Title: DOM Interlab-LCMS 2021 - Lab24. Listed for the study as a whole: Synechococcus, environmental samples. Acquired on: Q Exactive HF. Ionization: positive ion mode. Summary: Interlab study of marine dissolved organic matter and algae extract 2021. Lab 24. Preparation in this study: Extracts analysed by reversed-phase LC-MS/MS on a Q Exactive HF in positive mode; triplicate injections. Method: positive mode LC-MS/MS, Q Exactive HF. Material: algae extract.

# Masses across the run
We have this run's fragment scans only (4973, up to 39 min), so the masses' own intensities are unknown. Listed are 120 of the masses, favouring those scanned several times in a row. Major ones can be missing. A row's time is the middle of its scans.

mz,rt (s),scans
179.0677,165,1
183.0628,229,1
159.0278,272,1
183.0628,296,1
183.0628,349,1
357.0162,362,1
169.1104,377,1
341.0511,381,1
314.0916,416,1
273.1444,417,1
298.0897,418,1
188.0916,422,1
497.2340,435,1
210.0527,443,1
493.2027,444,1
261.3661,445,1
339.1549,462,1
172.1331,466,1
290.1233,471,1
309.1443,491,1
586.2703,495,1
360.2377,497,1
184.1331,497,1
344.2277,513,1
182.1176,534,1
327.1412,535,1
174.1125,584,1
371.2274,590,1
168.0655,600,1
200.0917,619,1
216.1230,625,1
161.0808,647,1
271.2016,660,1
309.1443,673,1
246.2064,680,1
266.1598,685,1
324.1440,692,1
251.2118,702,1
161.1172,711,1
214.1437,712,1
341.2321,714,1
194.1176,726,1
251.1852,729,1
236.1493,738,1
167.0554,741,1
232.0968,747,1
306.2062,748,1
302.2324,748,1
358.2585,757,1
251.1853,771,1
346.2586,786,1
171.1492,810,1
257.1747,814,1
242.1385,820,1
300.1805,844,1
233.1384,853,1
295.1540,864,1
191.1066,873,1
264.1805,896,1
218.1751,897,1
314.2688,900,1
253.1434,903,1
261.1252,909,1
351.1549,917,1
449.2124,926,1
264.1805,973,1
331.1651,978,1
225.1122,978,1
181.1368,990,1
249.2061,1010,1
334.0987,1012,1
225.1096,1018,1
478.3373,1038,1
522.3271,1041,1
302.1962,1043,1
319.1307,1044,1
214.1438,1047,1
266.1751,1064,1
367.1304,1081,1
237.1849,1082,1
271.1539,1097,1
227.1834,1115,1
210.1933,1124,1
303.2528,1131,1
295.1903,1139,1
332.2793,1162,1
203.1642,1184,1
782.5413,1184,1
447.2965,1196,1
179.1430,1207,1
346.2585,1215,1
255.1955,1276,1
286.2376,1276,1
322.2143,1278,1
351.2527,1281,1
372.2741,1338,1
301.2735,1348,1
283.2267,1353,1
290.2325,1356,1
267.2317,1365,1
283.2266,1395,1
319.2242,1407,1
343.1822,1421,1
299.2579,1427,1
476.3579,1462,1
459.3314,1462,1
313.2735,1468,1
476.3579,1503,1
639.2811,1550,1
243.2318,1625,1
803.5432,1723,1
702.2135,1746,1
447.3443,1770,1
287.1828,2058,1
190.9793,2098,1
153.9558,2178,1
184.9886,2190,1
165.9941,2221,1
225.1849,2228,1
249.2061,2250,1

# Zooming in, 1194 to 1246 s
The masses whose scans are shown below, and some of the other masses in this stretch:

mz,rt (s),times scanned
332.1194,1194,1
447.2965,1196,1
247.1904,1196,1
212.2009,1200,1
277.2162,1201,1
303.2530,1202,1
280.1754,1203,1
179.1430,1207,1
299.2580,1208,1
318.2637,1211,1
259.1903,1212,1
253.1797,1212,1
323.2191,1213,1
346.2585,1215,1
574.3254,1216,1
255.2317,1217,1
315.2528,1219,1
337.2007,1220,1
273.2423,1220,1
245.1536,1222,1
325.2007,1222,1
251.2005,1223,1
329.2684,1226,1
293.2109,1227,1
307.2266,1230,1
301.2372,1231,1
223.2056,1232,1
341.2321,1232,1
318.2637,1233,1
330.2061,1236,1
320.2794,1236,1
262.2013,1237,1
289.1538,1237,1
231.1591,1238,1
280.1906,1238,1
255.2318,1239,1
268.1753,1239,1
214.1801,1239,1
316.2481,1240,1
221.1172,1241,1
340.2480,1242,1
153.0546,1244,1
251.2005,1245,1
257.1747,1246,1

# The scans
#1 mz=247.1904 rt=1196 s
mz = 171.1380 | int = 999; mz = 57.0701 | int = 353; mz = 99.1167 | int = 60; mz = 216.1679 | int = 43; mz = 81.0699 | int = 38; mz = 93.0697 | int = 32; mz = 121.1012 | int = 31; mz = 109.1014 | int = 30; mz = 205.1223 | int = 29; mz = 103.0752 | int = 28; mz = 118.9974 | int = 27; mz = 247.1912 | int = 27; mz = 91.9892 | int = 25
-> C13H27O4+; most likely C13H26O4 as [M+H]+. No structure assigned. Likely class: Fatty Acyls.
Chance of each structure for C13H26O4 [M+H]+:
2-(2-methoxyethoxy)ethyl 2-ethylhexanoate, CCCCC(CC)C(=O)OCCOCCOC 10%
CCCC(CCC)C(=O)OCCOCCOC (in silico) 3%
other 87%

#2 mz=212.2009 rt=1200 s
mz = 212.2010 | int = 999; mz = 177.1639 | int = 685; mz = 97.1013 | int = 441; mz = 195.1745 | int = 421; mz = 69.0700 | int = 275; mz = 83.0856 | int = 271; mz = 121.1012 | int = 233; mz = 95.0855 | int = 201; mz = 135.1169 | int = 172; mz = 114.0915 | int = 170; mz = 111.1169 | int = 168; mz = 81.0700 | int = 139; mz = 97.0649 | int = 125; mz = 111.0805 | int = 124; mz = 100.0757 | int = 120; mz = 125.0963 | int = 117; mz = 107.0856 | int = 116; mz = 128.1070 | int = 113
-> Peaks explained: 195.1745 C13H23O+, 177.1639 C13H21+, 97.1013 C7H13+, 95.0855 C7H11+, 83.0856 C6H11+, 69.0700 C5H9+. Ion formula C13H26NO+; adduct and structure open.

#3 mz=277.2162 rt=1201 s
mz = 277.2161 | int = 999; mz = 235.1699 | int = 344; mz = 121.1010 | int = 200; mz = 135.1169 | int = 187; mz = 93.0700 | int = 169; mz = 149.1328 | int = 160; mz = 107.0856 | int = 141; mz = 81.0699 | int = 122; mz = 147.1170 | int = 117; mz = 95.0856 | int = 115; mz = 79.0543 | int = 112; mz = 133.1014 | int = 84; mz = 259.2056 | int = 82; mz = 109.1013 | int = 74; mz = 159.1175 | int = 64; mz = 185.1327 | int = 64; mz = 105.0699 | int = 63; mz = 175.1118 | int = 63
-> Ion formula C18H29O2+; adduct and structure open.

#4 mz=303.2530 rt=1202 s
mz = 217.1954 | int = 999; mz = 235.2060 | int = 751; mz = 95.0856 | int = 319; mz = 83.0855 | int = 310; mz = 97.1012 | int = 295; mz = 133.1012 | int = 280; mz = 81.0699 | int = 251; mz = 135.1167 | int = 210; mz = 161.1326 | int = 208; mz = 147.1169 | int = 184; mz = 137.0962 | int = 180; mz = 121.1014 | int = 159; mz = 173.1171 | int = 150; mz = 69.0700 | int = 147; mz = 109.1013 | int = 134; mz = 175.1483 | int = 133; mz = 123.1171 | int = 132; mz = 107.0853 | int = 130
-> C17H35O4+; most likely C17H34O4 as [M+H]+. No structure assigned. Likely class: Fatty Acyls.
Chance of each structure for C17H34O4 [M+H]+:
methyl 10,16-dihydroxyhexadecanoate, COC(=O)CCCCCCCCC(O)CCCCCCO 28%
methyl 9,16-dihydroxyhexadecanoate, COC(=O)CCCCCCCC(O)CCCCCCCO 14%
methyl 7,16-dihydroxyhexadecanoate, COC(=O)CCCCCC(O)CCCCCCCCCO 4%
methyl 8,16-dihydroxyhexadecanoate, COC(=O)CCCCCCC(O)CCCCCCCCO 3%
other 51%

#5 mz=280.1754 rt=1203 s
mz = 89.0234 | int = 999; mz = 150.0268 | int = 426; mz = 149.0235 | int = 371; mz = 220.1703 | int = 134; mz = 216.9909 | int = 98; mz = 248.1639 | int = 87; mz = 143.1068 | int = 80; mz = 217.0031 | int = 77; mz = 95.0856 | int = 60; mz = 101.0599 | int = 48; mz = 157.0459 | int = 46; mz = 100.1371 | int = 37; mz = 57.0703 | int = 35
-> Assigned ions: 143.1068 C8H15O2+, 89.0234 C3H5O3+. C12H26NO6+; most likely C12H22O6 as [M+NH4]+. No structure assigned.
Chance of each structure for C12H22O6 [M+NH4]+:
2-butoxycarbonyloxyethyl butyl carbonate, CCCCOC(=O)OCCOC(=O)OCCCC 24%
CC(C)(C)OC(=O)OCCOC(=O)OC(C)(C)C 12%
CC(C)COC(=O)OCCOC(=O)OCC(C)C 5%
butan-2-yl 2-butan-2-yloxycarbonyloxyethyl carbonate, CCC(C)OC(=O)OCCOC(=O)OC(C)CC 5%
other 54%

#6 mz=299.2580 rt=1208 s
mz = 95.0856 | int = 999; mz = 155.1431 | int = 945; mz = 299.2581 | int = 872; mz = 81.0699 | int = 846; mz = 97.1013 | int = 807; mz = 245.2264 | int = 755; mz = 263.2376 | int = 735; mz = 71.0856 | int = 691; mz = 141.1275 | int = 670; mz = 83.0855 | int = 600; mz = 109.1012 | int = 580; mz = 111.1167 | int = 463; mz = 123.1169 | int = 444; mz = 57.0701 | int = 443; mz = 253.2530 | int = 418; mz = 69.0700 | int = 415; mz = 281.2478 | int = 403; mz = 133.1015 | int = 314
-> Ion formula C18H35O3+; adduct and structure open.

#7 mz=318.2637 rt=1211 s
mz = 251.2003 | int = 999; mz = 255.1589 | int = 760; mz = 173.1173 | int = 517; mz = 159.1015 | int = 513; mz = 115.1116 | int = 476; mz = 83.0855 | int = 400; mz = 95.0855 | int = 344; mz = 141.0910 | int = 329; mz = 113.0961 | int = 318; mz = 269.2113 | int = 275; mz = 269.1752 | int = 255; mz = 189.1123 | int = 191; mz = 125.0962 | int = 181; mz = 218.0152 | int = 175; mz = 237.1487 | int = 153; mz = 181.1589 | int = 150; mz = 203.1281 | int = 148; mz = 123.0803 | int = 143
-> Assigned ions: 251.2003 C16H27O2+, 173.1173 C9H17O3+. C17H36NO4+; most likely C17H32O4 as [M+NH4]+. No structure assigned.
Chance of each structure for C17H32O4 [M+NH4]+:
16-methoxy-16-oxohexadecanoic acid, COC(=O)CCCCCCCCCCCCCCC(=O)O 18%
other 82%

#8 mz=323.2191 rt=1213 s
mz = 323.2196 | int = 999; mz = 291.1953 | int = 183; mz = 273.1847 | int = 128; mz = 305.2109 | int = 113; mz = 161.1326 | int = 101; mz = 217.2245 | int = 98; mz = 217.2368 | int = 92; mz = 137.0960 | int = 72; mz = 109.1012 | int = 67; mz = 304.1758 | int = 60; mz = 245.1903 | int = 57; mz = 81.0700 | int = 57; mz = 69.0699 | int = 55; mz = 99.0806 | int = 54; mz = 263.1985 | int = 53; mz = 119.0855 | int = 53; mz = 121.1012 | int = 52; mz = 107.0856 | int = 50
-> Losses from the precursor: C2H4O2 to 263.1985. Ion formula C17H32NaO4+; adduct and structure open. This ion alone may not settle the call.

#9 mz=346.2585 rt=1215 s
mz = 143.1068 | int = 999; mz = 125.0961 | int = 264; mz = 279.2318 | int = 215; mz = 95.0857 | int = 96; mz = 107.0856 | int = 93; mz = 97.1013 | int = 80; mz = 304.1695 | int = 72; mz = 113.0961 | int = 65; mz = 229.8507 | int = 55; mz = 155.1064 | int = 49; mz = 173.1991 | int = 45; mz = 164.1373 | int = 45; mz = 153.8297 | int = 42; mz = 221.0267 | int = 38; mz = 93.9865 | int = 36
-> C18H36NO5+; most likely C18H32O5 as [M+NH4]+. No structure assigned.

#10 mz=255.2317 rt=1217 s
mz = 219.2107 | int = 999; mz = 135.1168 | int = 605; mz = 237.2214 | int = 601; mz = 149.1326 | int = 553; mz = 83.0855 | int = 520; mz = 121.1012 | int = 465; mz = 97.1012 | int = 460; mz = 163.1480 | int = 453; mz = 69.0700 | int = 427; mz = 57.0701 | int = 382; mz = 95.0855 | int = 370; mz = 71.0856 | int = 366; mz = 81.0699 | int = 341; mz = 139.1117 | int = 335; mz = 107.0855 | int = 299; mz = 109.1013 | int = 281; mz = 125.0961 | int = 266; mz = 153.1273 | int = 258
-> Peaks explained: 237.2214 C16H29O+, 219.2107 C16H27+, 135.1168 C10H15+, 97.1012 C7H13+, 83.0855 C6H11+, 69.0700 C5H9+. Ion formula C16H31O2+; adduct and structure open.

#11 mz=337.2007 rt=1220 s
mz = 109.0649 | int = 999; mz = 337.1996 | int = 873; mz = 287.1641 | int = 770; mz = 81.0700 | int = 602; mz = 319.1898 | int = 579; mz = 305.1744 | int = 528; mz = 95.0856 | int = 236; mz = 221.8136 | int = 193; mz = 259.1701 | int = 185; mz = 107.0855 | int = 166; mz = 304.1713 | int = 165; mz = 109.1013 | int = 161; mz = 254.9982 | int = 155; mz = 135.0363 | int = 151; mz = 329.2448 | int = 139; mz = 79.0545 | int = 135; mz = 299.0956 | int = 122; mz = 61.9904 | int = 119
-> Ion formula C19H29O5+; adduct and structure open.

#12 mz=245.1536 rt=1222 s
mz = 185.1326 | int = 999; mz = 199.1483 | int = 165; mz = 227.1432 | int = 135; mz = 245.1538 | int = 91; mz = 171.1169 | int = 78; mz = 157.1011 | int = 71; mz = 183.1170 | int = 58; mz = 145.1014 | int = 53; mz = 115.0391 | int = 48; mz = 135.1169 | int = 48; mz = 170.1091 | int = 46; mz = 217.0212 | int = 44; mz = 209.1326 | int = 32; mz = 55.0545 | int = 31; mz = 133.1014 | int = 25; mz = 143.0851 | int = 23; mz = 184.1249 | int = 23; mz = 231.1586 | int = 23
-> Ion formula C16H21O2+; adduct and structure open.

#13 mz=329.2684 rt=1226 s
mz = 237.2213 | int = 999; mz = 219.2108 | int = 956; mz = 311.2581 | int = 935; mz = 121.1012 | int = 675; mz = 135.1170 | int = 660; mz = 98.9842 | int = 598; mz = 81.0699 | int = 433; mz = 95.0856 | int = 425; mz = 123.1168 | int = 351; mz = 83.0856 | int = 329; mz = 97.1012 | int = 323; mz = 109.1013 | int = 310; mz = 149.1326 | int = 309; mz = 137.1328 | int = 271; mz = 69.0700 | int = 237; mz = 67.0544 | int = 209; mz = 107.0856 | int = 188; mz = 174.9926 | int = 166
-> C19H37O4+; most likely C19H36O4 as [M+H]+. No structure assigned.

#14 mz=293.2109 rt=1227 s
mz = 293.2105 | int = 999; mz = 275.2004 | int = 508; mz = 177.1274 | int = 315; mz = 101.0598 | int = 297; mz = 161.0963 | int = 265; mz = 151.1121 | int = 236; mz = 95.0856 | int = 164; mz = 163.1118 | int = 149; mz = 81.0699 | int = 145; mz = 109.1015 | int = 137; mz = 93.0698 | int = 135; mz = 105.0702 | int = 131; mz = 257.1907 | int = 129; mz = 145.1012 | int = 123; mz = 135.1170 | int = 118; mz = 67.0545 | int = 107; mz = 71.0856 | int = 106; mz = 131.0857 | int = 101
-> Ion formula C18H29O3+; adduct and structure open.

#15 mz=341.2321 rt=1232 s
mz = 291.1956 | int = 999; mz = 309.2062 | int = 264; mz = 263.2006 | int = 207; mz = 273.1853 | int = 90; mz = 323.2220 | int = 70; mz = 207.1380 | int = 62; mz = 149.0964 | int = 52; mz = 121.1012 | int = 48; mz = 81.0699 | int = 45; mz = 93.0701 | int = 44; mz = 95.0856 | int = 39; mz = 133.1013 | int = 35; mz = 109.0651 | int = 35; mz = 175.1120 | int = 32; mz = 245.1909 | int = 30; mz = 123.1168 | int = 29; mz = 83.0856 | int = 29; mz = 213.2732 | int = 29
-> C19H33O5+; most likely C19H32O5 as [M+H]+. No structure assigned.

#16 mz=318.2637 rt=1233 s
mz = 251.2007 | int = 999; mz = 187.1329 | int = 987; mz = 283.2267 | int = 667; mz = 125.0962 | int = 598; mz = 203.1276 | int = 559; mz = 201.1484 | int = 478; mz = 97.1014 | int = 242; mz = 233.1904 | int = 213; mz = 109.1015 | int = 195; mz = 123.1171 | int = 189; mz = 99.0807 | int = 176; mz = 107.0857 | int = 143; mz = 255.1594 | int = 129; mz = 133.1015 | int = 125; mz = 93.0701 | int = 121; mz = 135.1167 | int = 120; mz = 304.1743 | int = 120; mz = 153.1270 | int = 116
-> Fragment formulas: 283.2267 C17H31O3+, 251.2007 C16H27O2+, 187.1329 C10H19O3+. C17H36NO4+; most likely C17H32O4 as [M+NH4]+. No structure assigned.

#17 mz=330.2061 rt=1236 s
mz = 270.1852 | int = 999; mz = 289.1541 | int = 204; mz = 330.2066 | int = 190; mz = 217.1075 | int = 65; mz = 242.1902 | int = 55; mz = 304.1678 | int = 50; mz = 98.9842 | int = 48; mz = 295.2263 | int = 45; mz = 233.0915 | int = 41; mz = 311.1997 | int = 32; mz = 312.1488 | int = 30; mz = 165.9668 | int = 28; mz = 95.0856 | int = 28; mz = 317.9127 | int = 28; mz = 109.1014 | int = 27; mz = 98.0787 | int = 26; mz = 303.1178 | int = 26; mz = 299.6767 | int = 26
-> Losses from the precursor: C2H4O2 to 270.1852. Best ion formula, uncertain: C20H28NO3+. This ion alone may not settle the call.

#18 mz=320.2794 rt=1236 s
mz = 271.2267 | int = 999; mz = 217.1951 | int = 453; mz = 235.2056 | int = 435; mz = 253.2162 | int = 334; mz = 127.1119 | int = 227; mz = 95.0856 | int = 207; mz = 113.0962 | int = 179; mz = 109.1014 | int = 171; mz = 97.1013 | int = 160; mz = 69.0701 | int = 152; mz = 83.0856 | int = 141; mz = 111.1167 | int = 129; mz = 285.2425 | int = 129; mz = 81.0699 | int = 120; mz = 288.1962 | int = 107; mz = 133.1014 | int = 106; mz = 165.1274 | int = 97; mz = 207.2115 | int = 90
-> C17H38NO4+; most likely C17H34O4 as [M+NH4]+. No structure assigned.

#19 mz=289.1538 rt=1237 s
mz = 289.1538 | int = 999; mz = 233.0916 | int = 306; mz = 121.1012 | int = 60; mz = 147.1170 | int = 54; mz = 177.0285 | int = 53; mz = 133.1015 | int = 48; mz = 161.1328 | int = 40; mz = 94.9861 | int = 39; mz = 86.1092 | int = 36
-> Losses from the precursor: C4H8 to 233.0916. Fragment formulas: 233.0916 C8H19NaO4P+, 147.1170 C11H15+. [M+Na]+ of C12H27O4P; best candidate, uncertain: Triisobutyl phosphate, CC(C)COP(=O)(OCC(C)C)OCC(C)C.
Chance of each structure for C12H27O4P [M+Na]+:
Triisobutyl phosphate, CC(C)COP(=O)(OCC(C)C)OCC(C)C 70%
other 30%

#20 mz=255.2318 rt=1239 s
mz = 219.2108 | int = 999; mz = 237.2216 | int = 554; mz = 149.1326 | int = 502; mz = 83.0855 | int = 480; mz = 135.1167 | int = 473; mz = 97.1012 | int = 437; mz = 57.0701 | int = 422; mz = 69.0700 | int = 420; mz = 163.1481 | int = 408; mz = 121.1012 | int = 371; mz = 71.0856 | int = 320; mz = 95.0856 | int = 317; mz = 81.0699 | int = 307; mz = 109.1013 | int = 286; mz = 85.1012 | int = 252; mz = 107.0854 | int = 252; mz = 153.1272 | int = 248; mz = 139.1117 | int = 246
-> Ion formula C16H31O2+; adduct and structure open.

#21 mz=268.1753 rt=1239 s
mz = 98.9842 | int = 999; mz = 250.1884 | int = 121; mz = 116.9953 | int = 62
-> [M+H]+ of C12H27O4P; best candidate, uncertain: Tributyl phosphate, CCCCOP(=O)(OCCCC)OCCCC. The selected precursor is its M+1 isotope peak.

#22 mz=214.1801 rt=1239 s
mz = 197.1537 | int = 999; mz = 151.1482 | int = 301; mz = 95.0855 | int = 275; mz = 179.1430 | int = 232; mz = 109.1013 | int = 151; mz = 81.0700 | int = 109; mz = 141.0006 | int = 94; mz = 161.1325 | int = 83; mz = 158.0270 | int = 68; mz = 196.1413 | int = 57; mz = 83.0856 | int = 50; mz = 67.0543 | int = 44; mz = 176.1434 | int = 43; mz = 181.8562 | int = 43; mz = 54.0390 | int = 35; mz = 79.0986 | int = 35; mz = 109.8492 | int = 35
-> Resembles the [M+NH4]+ spectrum of gamma-Octanolactone (CCCCC1CCC(=O)O1, m/z 160.1332); the precursor differs by +C4H6. Ion C12H24NO2+, neutral C12H20O2. Treat the relationship as a lead only.

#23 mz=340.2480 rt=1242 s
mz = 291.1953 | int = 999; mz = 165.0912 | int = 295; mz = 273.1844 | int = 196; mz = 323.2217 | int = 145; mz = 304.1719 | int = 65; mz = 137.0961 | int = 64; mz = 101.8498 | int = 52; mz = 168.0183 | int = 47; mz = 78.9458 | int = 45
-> Assigned ions: 323.2217 C19H31O4+, 291.1953 C18H27O3+, 273.1844 C18H25O2+, 165.0912 C10H13O2+, 137.0961 C9H13O+. Ion formula C19H34NO4+; adduct and structure open.

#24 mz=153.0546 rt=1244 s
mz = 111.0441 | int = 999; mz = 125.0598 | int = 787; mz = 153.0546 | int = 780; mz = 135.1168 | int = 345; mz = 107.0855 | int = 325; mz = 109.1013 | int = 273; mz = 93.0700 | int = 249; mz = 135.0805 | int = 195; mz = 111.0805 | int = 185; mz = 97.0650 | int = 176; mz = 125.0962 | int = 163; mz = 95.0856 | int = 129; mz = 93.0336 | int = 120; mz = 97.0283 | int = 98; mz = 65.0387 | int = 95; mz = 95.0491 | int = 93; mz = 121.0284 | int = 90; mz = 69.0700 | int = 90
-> Losses from the precursor: CO to 125.0598, C2H2O to 111.0441, C2H4O2 to 93.0336. Assigned ions: 125.0598 C7H9O2+, 111.0441 C6H7O2+, 97.0650 C6H9O+. C8H9O3+; most likely C8H8O3 as [M+H]+. No structure assigned.

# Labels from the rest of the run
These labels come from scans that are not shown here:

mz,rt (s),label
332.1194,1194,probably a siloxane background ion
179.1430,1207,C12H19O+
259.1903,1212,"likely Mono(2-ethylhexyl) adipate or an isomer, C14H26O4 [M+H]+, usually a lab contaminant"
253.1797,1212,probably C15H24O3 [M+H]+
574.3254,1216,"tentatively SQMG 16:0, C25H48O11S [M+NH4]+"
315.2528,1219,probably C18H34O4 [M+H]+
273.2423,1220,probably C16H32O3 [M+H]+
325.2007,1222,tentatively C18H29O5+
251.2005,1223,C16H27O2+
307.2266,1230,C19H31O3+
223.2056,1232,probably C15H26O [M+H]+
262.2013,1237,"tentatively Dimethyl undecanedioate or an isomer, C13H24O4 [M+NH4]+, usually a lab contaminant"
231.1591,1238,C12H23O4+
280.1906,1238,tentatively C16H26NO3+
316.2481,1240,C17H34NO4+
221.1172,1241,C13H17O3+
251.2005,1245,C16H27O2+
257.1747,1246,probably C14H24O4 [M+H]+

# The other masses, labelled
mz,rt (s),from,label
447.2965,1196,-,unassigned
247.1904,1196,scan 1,probably C13H26O4 [M+H]+
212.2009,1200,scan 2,C13H26NO+
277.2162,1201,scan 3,C18H29O2+
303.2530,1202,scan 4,probably C17H34O4 [M+H]+
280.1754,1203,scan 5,probably C12H22O6 [M+NH4]+
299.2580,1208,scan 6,C18H35O3+
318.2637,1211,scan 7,probably C17H32O4 [M+NH4]+
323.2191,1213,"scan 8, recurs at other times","probably C17H32NaO4+ (perhaps background, or a peak's tail)"
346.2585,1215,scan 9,probably C18H32O5 [M+NH4]+
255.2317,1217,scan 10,C16H31O2+
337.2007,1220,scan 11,C19H29O5+
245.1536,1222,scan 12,C16H21O2+
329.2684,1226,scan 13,probably C19H36O4 [M+H]+
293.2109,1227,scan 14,C18H29O3+
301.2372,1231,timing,probably [M+H]+ of the molecule that gives 318.2637 (C17H32O4)
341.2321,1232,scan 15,probably C19H32O5 [M+H]+
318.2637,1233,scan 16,probably C17H32O4 [M+NH4]+
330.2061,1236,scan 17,tentatively C20H28NO3+
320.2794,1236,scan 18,probably C17H34O4 [M+NH4]+
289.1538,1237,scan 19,"tentatively Triisobutyl phosphate, C12H27O4P [M+Na]+, usually a lab contaminant"
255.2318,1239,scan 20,C16H31O2+
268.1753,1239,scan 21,perhaps an isotope peak of C12H28O4P+
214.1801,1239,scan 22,probably C12H20O2 [M+NH4]+
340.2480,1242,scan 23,C19H34NO4+
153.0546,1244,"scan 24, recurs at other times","probably C8H8O3 [M+H]+ (perhaps background, or a peak's tail)"

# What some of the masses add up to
- At 1233 s, 2 masses probably come from one molecule, C17H32O4: 318.2637 [M+NH4]+ and 301.2372 [M+H]+.